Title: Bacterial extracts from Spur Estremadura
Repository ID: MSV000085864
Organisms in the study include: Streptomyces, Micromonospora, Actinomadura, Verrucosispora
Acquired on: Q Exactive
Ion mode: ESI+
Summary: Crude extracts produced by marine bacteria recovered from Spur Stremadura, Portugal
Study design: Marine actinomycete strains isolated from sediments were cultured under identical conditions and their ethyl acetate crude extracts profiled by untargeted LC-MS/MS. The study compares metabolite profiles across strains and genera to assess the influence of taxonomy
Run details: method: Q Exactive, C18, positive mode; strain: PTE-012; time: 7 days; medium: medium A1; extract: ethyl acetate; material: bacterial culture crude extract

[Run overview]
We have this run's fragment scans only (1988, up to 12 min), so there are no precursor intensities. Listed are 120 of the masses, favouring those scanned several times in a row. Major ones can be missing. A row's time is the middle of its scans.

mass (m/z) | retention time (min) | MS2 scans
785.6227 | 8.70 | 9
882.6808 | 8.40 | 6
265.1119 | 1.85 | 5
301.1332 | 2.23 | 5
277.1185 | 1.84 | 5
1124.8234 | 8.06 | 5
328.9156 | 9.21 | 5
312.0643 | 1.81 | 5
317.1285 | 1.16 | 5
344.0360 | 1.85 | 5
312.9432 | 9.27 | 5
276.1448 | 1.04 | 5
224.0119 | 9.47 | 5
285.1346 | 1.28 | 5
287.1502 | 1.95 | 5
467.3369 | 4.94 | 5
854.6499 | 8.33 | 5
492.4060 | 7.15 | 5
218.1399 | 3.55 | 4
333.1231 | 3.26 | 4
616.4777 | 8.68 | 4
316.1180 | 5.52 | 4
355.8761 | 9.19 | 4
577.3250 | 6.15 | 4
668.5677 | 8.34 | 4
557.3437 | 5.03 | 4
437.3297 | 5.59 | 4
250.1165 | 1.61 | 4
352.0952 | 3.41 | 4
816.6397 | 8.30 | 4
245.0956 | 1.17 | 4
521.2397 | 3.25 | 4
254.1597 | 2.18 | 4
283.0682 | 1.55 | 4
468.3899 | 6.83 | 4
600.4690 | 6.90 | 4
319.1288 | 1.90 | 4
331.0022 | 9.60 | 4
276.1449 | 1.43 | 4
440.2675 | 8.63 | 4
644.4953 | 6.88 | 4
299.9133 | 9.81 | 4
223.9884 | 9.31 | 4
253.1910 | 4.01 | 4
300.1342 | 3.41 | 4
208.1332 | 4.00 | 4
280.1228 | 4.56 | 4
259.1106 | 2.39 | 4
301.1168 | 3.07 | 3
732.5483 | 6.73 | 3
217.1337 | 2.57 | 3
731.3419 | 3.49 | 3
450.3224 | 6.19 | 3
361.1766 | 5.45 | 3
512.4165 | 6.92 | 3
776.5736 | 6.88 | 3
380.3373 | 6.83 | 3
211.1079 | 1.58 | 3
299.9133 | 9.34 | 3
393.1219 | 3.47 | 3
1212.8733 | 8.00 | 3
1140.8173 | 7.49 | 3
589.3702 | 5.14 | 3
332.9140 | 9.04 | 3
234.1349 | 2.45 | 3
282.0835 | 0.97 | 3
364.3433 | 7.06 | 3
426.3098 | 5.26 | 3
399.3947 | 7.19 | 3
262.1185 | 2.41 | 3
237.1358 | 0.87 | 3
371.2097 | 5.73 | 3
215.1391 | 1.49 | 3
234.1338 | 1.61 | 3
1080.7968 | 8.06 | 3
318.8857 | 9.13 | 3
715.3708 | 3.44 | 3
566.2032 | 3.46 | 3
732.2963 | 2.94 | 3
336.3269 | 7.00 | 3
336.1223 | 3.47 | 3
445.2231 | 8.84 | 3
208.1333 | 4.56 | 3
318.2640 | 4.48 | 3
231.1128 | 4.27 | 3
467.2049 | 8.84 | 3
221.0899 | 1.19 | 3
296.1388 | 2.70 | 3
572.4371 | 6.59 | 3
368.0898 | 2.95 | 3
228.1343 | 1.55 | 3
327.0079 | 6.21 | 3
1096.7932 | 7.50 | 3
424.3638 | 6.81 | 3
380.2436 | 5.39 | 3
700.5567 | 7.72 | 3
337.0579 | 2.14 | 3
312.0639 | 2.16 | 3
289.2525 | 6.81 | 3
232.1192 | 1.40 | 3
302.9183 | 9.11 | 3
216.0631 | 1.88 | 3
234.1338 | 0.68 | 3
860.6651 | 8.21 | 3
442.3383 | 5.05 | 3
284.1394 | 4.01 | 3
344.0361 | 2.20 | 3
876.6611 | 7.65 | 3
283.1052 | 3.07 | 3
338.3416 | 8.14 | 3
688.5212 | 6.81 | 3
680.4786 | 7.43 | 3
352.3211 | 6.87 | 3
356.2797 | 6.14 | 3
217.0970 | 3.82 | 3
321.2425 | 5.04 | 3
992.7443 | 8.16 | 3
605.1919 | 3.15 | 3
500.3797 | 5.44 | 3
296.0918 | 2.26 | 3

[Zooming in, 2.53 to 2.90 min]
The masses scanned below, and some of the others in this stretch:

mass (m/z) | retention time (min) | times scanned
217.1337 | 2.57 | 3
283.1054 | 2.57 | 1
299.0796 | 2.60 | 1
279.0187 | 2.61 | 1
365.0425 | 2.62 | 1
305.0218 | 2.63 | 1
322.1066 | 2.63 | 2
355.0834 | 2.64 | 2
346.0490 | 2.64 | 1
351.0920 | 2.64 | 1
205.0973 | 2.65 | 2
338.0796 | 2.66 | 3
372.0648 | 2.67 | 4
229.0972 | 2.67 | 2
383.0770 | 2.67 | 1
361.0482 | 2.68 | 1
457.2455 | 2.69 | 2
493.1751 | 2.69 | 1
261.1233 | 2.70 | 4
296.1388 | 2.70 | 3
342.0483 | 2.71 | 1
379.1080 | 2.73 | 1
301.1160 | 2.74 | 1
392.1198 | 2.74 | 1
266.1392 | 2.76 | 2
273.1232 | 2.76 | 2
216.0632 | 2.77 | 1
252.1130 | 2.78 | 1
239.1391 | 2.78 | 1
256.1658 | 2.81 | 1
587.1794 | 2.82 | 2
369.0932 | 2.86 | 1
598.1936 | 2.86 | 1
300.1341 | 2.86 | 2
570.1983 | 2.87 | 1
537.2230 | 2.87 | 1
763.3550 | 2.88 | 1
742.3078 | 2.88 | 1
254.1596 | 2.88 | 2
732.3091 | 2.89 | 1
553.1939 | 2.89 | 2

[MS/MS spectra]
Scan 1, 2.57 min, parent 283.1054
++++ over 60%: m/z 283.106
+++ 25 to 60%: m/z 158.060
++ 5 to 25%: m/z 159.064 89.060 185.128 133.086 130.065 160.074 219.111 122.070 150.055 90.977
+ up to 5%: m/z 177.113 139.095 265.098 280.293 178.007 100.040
Tentatively cyclo(tyrosyl-prolyl), O=C1NC(Cc2ccc(O)cc2)C(=O)N2CCCC12 or a related isomer (C14H16N2O3, [M+Na]+). Class: Carboxylic acids and derivatives. A better scan would help confirm this.
Structure candidates for C14H16N2O3 [M+Na]+, most likely first: cyclo(tyrosyl-prolyl), O=C1NC(Cc2ccc(O)cc2)C(=O)N2CCCC12 (31%); something else (69%)
Annotated peaks: 283.106: precursor; 160.074: C8H11NNaO+ (C6H5NO2 lost); 158.060: C10H8NO+ (C4H8NNaO2 lost); 150.055: C8H8NO2+ (C6H8NNaO lost); 130.065: C9H8N+ (C5H8NNaO3 lost); 100.040: C4H6NO2+ (C10H10NNaO lost)

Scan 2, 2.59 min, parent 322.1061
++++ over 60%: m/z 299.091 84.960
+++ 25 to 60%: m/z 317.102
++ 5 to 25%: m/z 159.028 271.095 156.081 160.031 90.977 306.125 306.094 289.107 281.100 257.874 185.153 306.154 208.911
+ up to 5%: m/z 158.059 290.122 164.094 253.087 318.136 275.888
Reads as calcium adduct ion (CaC13H20N3O4+).

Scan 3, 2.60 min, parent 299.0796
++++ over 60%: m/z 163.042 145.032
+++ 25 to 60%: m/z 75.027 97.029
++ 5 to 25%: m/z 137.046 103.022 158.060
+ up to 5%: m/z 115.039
Comes out with scan 1, and together they fit one molecule, C14H16N2O3, as [M+Na]+ there and [M+K]+ here. Going by this scan only: C11H14N4O4S, seen as [M+H]+. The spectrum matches 5'-Methylthioinosine, CSCC1OC(n2cnc3c(=O)nc[nH]c32)C(O)C1O (MSI level 2). Class: Nucleosides, nucleotides, and analogues / 5-deoxyribonucleosides.
Annotated peaks: 163.042: C6H11O3S+ from *C1OC(CSC)C(O)C1O; 145.032: C6H9O2S+ (C5H6N4O2 lost); 137.046: C5H5N4O+ from *n1cnc2c(=O)nc[nH]c21; 115.039: C5H7O3+ (C6H8N4OS lost); 103.022: C4H7OS+ (C7H8N4O3 lost); 97.029: C5H5O2+; 75.027: C3H7S+

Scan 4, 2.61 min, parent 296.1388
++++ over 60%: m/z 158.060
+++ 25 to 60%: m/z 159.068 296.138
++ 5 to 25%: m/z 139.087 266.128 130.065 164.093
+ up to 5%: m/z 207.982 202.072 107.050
Likely formula C17H17N3O2 ([M+H]+, ion C17H18N3O2+). Class: Quinolines and derivatives.
Annotated peaks: 296.138: precursor; 266.128: C16H16N3O+ (CH2O lost); 159.068: C10H9NO+•; 158.060: C10H8NO+ (C7H10N2O lost); 139.087: C7H11N2O+ (C10H7NO lost); 130.065: C9H8N+ (C8H10N2O2 lost)

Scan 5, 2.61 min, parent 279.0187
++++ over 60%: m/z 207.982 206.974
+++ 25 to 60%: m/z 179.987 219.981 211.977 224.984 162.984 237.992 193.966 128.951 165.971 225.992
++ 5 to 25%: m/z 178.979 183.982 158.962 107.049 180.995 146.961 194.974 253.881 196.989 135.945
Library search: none. Formula candidates: C10H7N4O4S+, score 0.20. Fragments with one fitting formula: 107.049 C7H7O+.

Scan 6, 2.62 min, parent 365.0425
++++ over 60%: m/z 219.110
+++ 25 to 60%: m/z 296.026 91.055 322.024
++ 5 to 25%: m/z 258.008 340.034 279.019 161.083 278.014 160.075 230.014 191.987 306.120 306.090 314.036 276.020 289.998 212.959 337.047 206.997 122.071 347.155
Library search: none. No formula scored well. Fragments with one fitting formula: 122.071 C6H8N3+, 91.055 C7H7+. Possible markers: 91.055 (benzyl or tropylium).

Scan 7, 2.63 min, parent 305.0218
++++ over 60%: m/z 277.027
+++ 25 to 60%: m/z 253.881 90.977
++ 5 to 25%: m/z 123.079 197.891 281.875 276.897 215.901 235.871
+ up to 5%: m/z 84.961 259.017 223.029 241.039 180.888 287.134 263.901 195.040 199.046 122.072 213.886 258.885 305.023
Reads as inorganic or metal-containing ion.

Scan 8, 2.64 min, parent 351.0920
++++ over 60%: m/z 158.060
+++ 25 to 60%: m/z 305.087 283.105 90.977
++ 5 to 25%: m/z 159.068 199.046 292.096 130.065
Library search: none. No formula scored well. Mass differences fit CH2O2 to 305.087. Fragments with one fitting formula: 130.065 C9H8N+.

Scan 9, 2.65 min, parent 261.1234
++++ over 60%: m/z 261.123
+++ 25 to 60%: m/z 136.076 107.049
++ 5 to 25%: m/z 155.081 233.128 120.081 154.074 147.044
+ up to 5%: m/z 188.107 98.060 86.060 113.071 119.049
Level 3: C14H16N2O3 | [M+H]+ | cyclo(tyrosyl-prolyl) or isomer | O=C1C(Cc2ccc(O)cc2)N=C(O)C2CCCN12. Belongs to Organic acids and derivatives > Carboxylic acids and derivatives.
Annotated peaks: 261.123: precursor; 233.128: C13H17N2O2+ (CO lost); 188.107: C12H14NO+ (C2H3NO2 lost); 155.081: C7H11N2O2+ (C7H6O lost); 154.074: C7H10N2O2+•; 147.044: C9H7O2+ (C5H10N2O lost); 136.076: C8H10NO+ (C6H7NO2 lost); 119.049: C8H7O+ (C6H10N2O2 lost); 113.071: C5H9N2O+ (C9H8O2 lost); 107.049: C7H7O+ (C7H10N2O2 lost); 98.060: C5H8NO+ (C9H9NO2 lost)

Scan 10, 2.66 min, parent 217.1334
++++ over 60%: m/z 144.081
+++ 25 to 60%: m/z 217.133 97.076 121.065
Composition C13H17N2O+; not identified further.
Annotated peaks: 217.133: precursor; 144.081: C10H10N+ (C3H7NO lost); 121.065: C8H9O+ (C5H8N2 lost); 97.076: C5H9N2+ (C8H8O lost)

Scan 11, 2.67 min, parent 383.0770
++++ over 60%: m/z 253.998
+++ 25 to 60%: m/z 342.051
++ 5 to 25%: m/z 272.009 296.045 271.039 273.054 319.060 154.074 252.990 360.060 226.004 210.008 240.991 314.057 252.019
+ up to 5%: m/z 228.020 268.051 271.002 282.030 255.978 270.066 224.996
Reads as iron adduct ion (FeC14H21N3O6+).

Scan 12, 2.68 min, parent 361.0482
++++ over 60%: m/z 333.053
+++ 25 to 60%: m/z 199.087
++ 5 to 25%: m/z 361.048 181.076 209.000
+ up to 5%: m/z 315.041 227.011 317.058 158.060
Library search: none. Formula candidates: C16H13N2O6S+, score 0.80. The first would be C16H12N2O6S as [M+H]+. Under C16H13N2O6S+: assigned product ions: 333.053 C15H13N2O5S+, 199.087 C12H11N2O+, 181.076 C12H9N2+. Mass differences fit CO to 333.053.

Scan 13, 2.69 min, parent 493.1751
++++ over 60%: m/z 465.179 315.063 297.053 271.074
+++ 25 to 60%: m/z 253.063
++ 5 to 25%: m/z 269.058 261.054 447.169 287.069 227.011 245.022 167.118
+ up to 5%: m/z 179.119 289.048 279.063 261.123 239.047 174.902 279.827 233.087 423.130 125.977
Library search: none. No formula scored well. Mass differences fit CO to 465.179, CH2O2 to 447.169.

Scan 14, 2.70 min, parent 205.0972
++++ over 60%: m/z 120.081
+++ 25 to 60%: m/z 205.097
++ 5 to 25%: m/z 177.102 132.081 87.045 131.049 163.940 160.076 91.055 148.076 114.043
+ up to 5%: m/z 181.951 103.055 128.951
Tentatively O=C1CNC(=O)C(Cc2ccccc2)N1 or a related isomer (C11H12N2O2, [M+H]+). Class: Carboxylic acids and derivatives.
Annotated peaks: 205.097: precursor; 177.102: C10H13N2O+ (CO lost); 160.076: C10H10NO+ (CH3NO lost); 148.076: C9H10NO+ (C2H3NO lost); 132.081: C9H10N+ (C2H3NO2 lost); 131.049: C9H7O+ (C2H6N2O lost); 120.081: C8H10N+ (C3H3NO2 lost); 91.055: C7H7+ (C4H6N2O2 lost); 87.045: C4H7O2+ (C7H6N2 lost)

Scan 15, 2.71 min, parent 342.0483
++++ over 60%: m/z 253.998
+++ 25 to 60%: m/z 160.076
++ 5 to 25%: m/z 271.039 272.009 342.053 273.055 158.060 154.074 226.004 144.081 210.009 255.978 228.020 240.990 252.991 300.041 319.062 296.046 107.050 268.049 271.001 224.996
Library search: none. No formula scored well. Fragments with one fitting formula: 107.050 C7H7O+.

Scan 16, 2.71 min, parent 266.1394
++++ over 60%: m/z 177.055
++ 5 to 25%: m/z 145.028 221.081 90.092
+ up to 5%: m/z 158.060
Composition C14H20NO4+; not identified further. Class: Cinnamic acids and derivatives.
Annotated peaks: 221.081: C12H13O4+ (C2H7N lost); 177.055: C10H9O3+ (C4H11NO lost); 145.028: C9H5O2+; 90.092: C4H12NO+ (C10H8O3 lost)

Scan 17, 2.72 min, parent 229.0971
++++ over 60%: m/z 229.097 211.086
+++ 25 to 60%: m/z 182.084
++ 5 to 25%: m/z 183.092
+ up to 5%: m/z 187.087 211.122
Likely formula C13H12N2O2 ([M+H]+, ion C13H13N2O2+).
Structure candidates for C13H12N2O2 [M+H]+, most likely first: 2-(2-aminoanilino)benzoic acid, Nc1ccccc1Nc1ccccc1C(=O)O (18%); 1-(9H-pyrido[3,4-b]indol-1-yl)ethane-1,2-diol, OCC(O)c1nccc2c1[nH]c1ccccc12 (9%); 9-amino-1,2-dihydroacridine-1,2-diol, Nc1c2c(nc3ccccc13)C=CC(O)C2O (9%); something else (64%)
Annotated peaks: 229.097: precursor; 211.086: C13H11N2O+ (H2O lost); 183.092: C12H11N2+ (CH2O2 lost); 182.084: C12H10N2+•

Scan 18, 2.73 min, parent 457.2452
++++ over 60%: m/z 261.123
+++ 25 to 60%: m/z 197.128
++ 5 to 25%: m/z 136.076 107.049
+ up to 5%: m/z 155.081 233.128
Tentatively Mabetailiamide, CC(C)C1NC(=O)C2CCCN2C(=O)C(Cc2ccc(O)cc2)NC(=O)C2CCCN2C1=O or a related isomer (C24H32N4O5, [M+H]+). Class: Carboxylic acids and derivatives.
Annotated peaks: 261.123: C14H17N2O3+ (C10H16N2O2 lost); 233.128: C13H17N2O2+; 197.128: C10H17N2O2+; 155.081: C7H11N2O2+; 136.076: C8H10NO+; 107.049: C7H7O+

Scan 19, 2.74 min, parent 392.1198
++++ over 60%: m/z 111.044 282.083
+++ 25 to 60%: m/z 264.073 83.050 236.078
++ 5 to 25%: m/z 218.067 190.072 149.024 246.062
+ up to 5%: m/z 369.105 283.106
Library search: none. Formula candidates: C15H22NO11+, score 0.65. The first would be C15H21NO11 as [M+H]+. Under C15H22NO11+: fragment formulas: 282.083 C9H16NO9+, 264.073 C9H14NO8+, 246.062 C9H12NO7+, 236.078 C8H14NO7+, 218.067 C8H12NO6+, 190.072 C7H12NO5+, 149.024 C8H5O3+, 111.044 C6H7O2+, 83.050 C5H7O+.

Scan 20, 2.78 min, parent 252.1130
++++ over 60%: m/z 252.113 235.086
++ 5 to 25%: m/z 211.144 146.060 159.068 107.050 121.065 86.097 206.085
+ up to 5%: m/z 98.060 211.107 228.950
Likely formula C15H13N3O ([M+H]+, ion C15H14N3O+).
Structure candidates for C15H13N3O [M+H]+, most likely first: 2-(2-hydroxyphenyl)-1H-indole-5-carboximidamide, N=C(N)c1ccc2[nH]c(-c3ccccc3O)cc2c1 (38%); 4-(1,2-benzoxazin-2-yl)benzenecarboximidamide, N=C(N)c1ccc(N2C=Cc3ccccc3O2)cc1 (5%); something else (57%)
Annotated peaks: 252.113: precursor; 235.086: C15H11N2O+ (NH3 lost); 159.068: C10H9NO+•; 146.060: C9H8NO+ (C6H6N2 lost); 121.065: C8H9O+ (C7H5N3 lost); 107.050: C7H7O+ (C8H7N3 lost); 98.060: C5H8NO+ (C10H6N2 lost)

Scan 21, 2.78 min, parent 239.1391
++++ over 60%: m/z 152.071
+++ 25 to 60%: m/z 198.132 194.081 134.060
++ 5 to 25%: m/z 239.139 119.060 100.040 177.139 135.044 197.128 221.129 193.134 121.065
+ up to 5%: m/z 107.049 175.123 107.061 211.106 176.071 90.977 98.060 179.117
Tentative composition C12H19N2O3+.
Annotated peaks: 239.139: precursor; 221.129: C12H17N2O2+ (H2O lost); 197.128: C10H17N2O2+ (C2H2O lost); 194.081: C10H12NO3+ (C2H7N lost); 193.134: C11H17N2O+ (CH2O2 lost); 177.139: C11H17N2+ (CH2O3 lost); 176.071: C10H10NO2+; 175.123: C11H15N2+ (CH2O2 + H2O lost); 152.071: C8H10NO2+ (C4H9NO lost); 135.044: C8H7O2+ (C4H12N2O lost); 134.060: C8H8NO+ (C4H11NO2 lost); 121.065: C8H9O+ (C4H10N2O2 lost); 119.060: C7H7N2+ (C5H12O3 lost); 107.061: C6H7N2+ (C6H12O3 lost); 107.049: C7H7O+ (C5H12N2O2 lost); 100.040: C4H6NO2+ (C8H13NO lost)

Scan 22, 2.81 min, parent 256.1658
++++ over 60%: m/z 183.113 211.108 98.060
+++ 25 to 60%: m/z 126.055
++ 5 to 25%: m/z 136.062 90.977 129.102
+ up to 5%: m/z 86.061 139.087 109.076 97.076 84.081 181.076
Likely formula C12H21N3O3 ([M+H]+, ion C12H22N3O3+).
Annotated peaks: 211.108: C10H15N2O3+ (C2H7N lost); 183.113: C9H15N2O2+ (C3H7NO lost); 139.087: C7H11N2O+ (C5H11NO2 lost); 129.102: C6H13N2O+ (C6H9NO2 lost); 126.055: C6H8NO2+ (C6H14N2O lost); 98.060: C5H8NO+ (C7H14N2O2 lost); 86.061: C4H8NO+ (C8H14N2O2 lost)

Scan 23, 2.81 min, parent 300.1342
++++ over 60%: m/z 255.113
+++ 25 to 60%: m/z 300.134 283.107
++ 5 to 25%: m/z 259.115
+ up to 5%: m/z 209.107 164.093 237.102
Likely formula C16H17N3O3 ([M+H]+, ion C16H18N3O3+).
Annotated peaks: 300.134: precursor; 283.107: C16H15N2O3+ (NH3 lost); 255.113: C15H15N2O2+ (CH3NO lost); 209.107: C14H13N2+ (C2H5NO3 lost)

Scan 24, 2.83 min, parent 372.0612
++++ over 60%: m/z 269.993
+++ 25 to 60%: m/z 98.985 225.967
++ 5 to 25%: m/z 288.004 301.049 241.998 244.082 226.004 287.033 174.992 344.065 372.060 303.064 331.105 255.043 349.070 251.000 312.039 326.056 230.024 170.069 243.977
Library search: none. Formula candidates: C16H16NNaO6P+, score 0.08. Mass differences fit CO to 344.065, CH2O2 to 326.056, C2H4O2 to 312.039, C6H10O4 to 226.004.

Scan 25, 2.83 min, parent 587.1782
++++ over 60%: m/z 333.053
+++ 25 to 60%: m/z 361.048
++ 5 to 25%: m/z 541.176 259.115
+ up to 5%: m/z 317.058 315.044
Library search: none. Formula candidates: C33H28N2NaO7+, score 0.14. Mass differences fit CH2O2 to 541.176.

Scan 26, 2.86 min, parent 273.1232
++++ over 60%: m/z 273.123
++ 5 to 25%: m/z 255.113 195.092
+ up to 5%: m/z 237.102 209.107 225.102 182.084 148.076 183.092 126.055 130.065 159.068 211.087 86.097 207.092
Likely formula C15H16N2O3 ([M+H]+, ion C15H17N2O3+). Class: Harmala alkaloids.
Structure candidates for C15H16N2O3 [M+H]+, most likely first: OCC(O)C(O)Cc1nccc2c1[nH]c1ccccc12 (in silico) (19%); 4-(9H-Pyrido[3,4-b]indol-1-yl)-1,2,4-butanetriol, OCC(O)CC(O)c1nccc2c1[nH]c1ccccc12 (4%); something else (77%)
Annotated peaks: 273.123: precursor; 255.113: C15H15N2O2+ (H2O lost); 237.102: C15H13N2O+ (2 H2O lost); 225.102: C14H13N2O+ (CH4O2 lost); 211.087: C13H11N2O+ (C2H6O2 lost); 209.107: C14H13N2+ (CH2O2 + H2O lost); 207.092: C14H11N2+; 195.092: C13H11N2+ (C2H6O3 lost); 183.092: C12H11N2+ (C3H6O3 lost); 148.076: C9H10NO+ (C6H7NO2 lost); 130.065: C9H8N+ (C6H9NO3 lost); 126.055: C6H8NO2+ (C9H9NO lost); 86.097: C5H12N+ (C10H5NO3 lost)

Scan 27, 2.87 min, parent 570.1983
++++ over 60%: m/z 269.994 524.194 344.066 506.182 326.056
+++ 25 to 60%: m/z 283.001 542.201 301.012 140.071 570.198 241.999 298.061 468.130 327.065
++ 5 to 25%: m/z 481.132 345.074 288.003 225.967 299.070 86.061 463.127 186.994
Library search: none. No formula scored well. Mass differences fit CH2O2 to 524.194, CH2O2 + H2O to 506.182. Fragments with one fitting formula: 140.071 C7H10NO2+, 86.061 C4H8NO+.

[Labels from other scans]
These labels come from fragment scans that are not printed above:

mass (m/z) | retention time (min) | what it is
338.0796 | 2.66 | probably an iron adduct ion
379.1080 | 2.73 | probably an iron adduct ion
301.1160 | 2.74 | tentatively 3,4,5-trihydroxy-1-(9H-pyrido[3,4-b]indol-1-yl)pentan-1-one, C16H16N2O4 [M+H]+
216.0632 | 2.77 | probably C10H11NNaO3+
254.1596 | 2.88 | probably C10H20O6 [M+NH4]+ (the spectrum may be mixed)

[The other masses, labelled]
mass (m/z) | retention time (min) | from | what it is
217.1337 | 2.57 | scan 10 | C13H17N2O+
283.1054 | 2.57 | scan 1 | tentatively cyclo(tyrosyl-prolyl) or an isomer, C14H16N2O3 [M+Na]+
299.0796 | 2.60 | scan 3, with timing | putatively 5'-Methylthioinosine, C11H14N4O4S [M+H]+, though it may just be [M+K]+ of the molecule that gives 283.1054 (tentatively cyclo(tyrosyl-prolyl) or an isomer)
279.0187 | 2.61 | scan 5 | unknown
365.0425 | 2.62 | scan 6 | unknown
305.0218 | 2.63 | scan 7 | probably an inorganic or metal-containing ion
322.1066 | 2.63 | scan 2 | probably a calcium adduct ion
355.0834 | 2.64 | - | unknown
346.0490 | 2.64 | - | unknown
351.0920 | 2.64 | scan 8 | unknown
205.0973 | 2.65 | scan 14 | tentatively O=C1CNC(=O)C(Cc2ccccc2)N1 or an isomer, C11H12N2O2 [M+H]+
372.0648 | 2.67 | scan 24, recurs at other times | unknown (perhaps background, or a peak's tail)
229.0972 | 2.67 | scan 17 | probably C13H12N2O2 [M+H]+
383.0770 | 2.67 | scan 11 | probably an iron adduct ion
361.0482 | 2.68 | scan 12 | unknown
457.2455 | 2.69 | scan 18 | tentatively Mabetailiamide or an isomer, C24H32N4O5 [M+H]+
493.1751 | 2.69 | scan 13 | unknown
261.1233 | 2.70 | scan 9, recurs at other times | tentatively cyclo(tyrosyl-prolyl) or an isomer, C14H16N2O3 [M+H]+ (perhaps background, or a peak's tail)
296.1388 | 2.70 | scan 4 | probably C17H17N3O2 [M+H]+
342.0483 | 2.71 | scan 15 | unknown
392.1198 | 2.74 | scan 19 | unknown
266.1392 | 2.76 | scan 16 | C14H20NO4+
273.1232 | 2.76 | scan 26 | probably C15H16N2O3 [M+H]+
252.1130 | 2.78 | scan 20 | probably C15H13N3O [M+H]+
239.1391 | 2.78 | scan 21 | tentatively C12H19N2O3+
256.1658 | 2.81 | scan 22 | probably C12H21N3O3 [M+H]+
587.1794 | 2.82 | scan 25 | unknown
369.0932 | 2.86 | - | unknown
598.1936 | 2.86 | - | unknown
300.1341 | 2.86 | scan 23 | probably C16H17N3O3 [M+H]+
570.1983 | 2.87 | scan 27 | unknown
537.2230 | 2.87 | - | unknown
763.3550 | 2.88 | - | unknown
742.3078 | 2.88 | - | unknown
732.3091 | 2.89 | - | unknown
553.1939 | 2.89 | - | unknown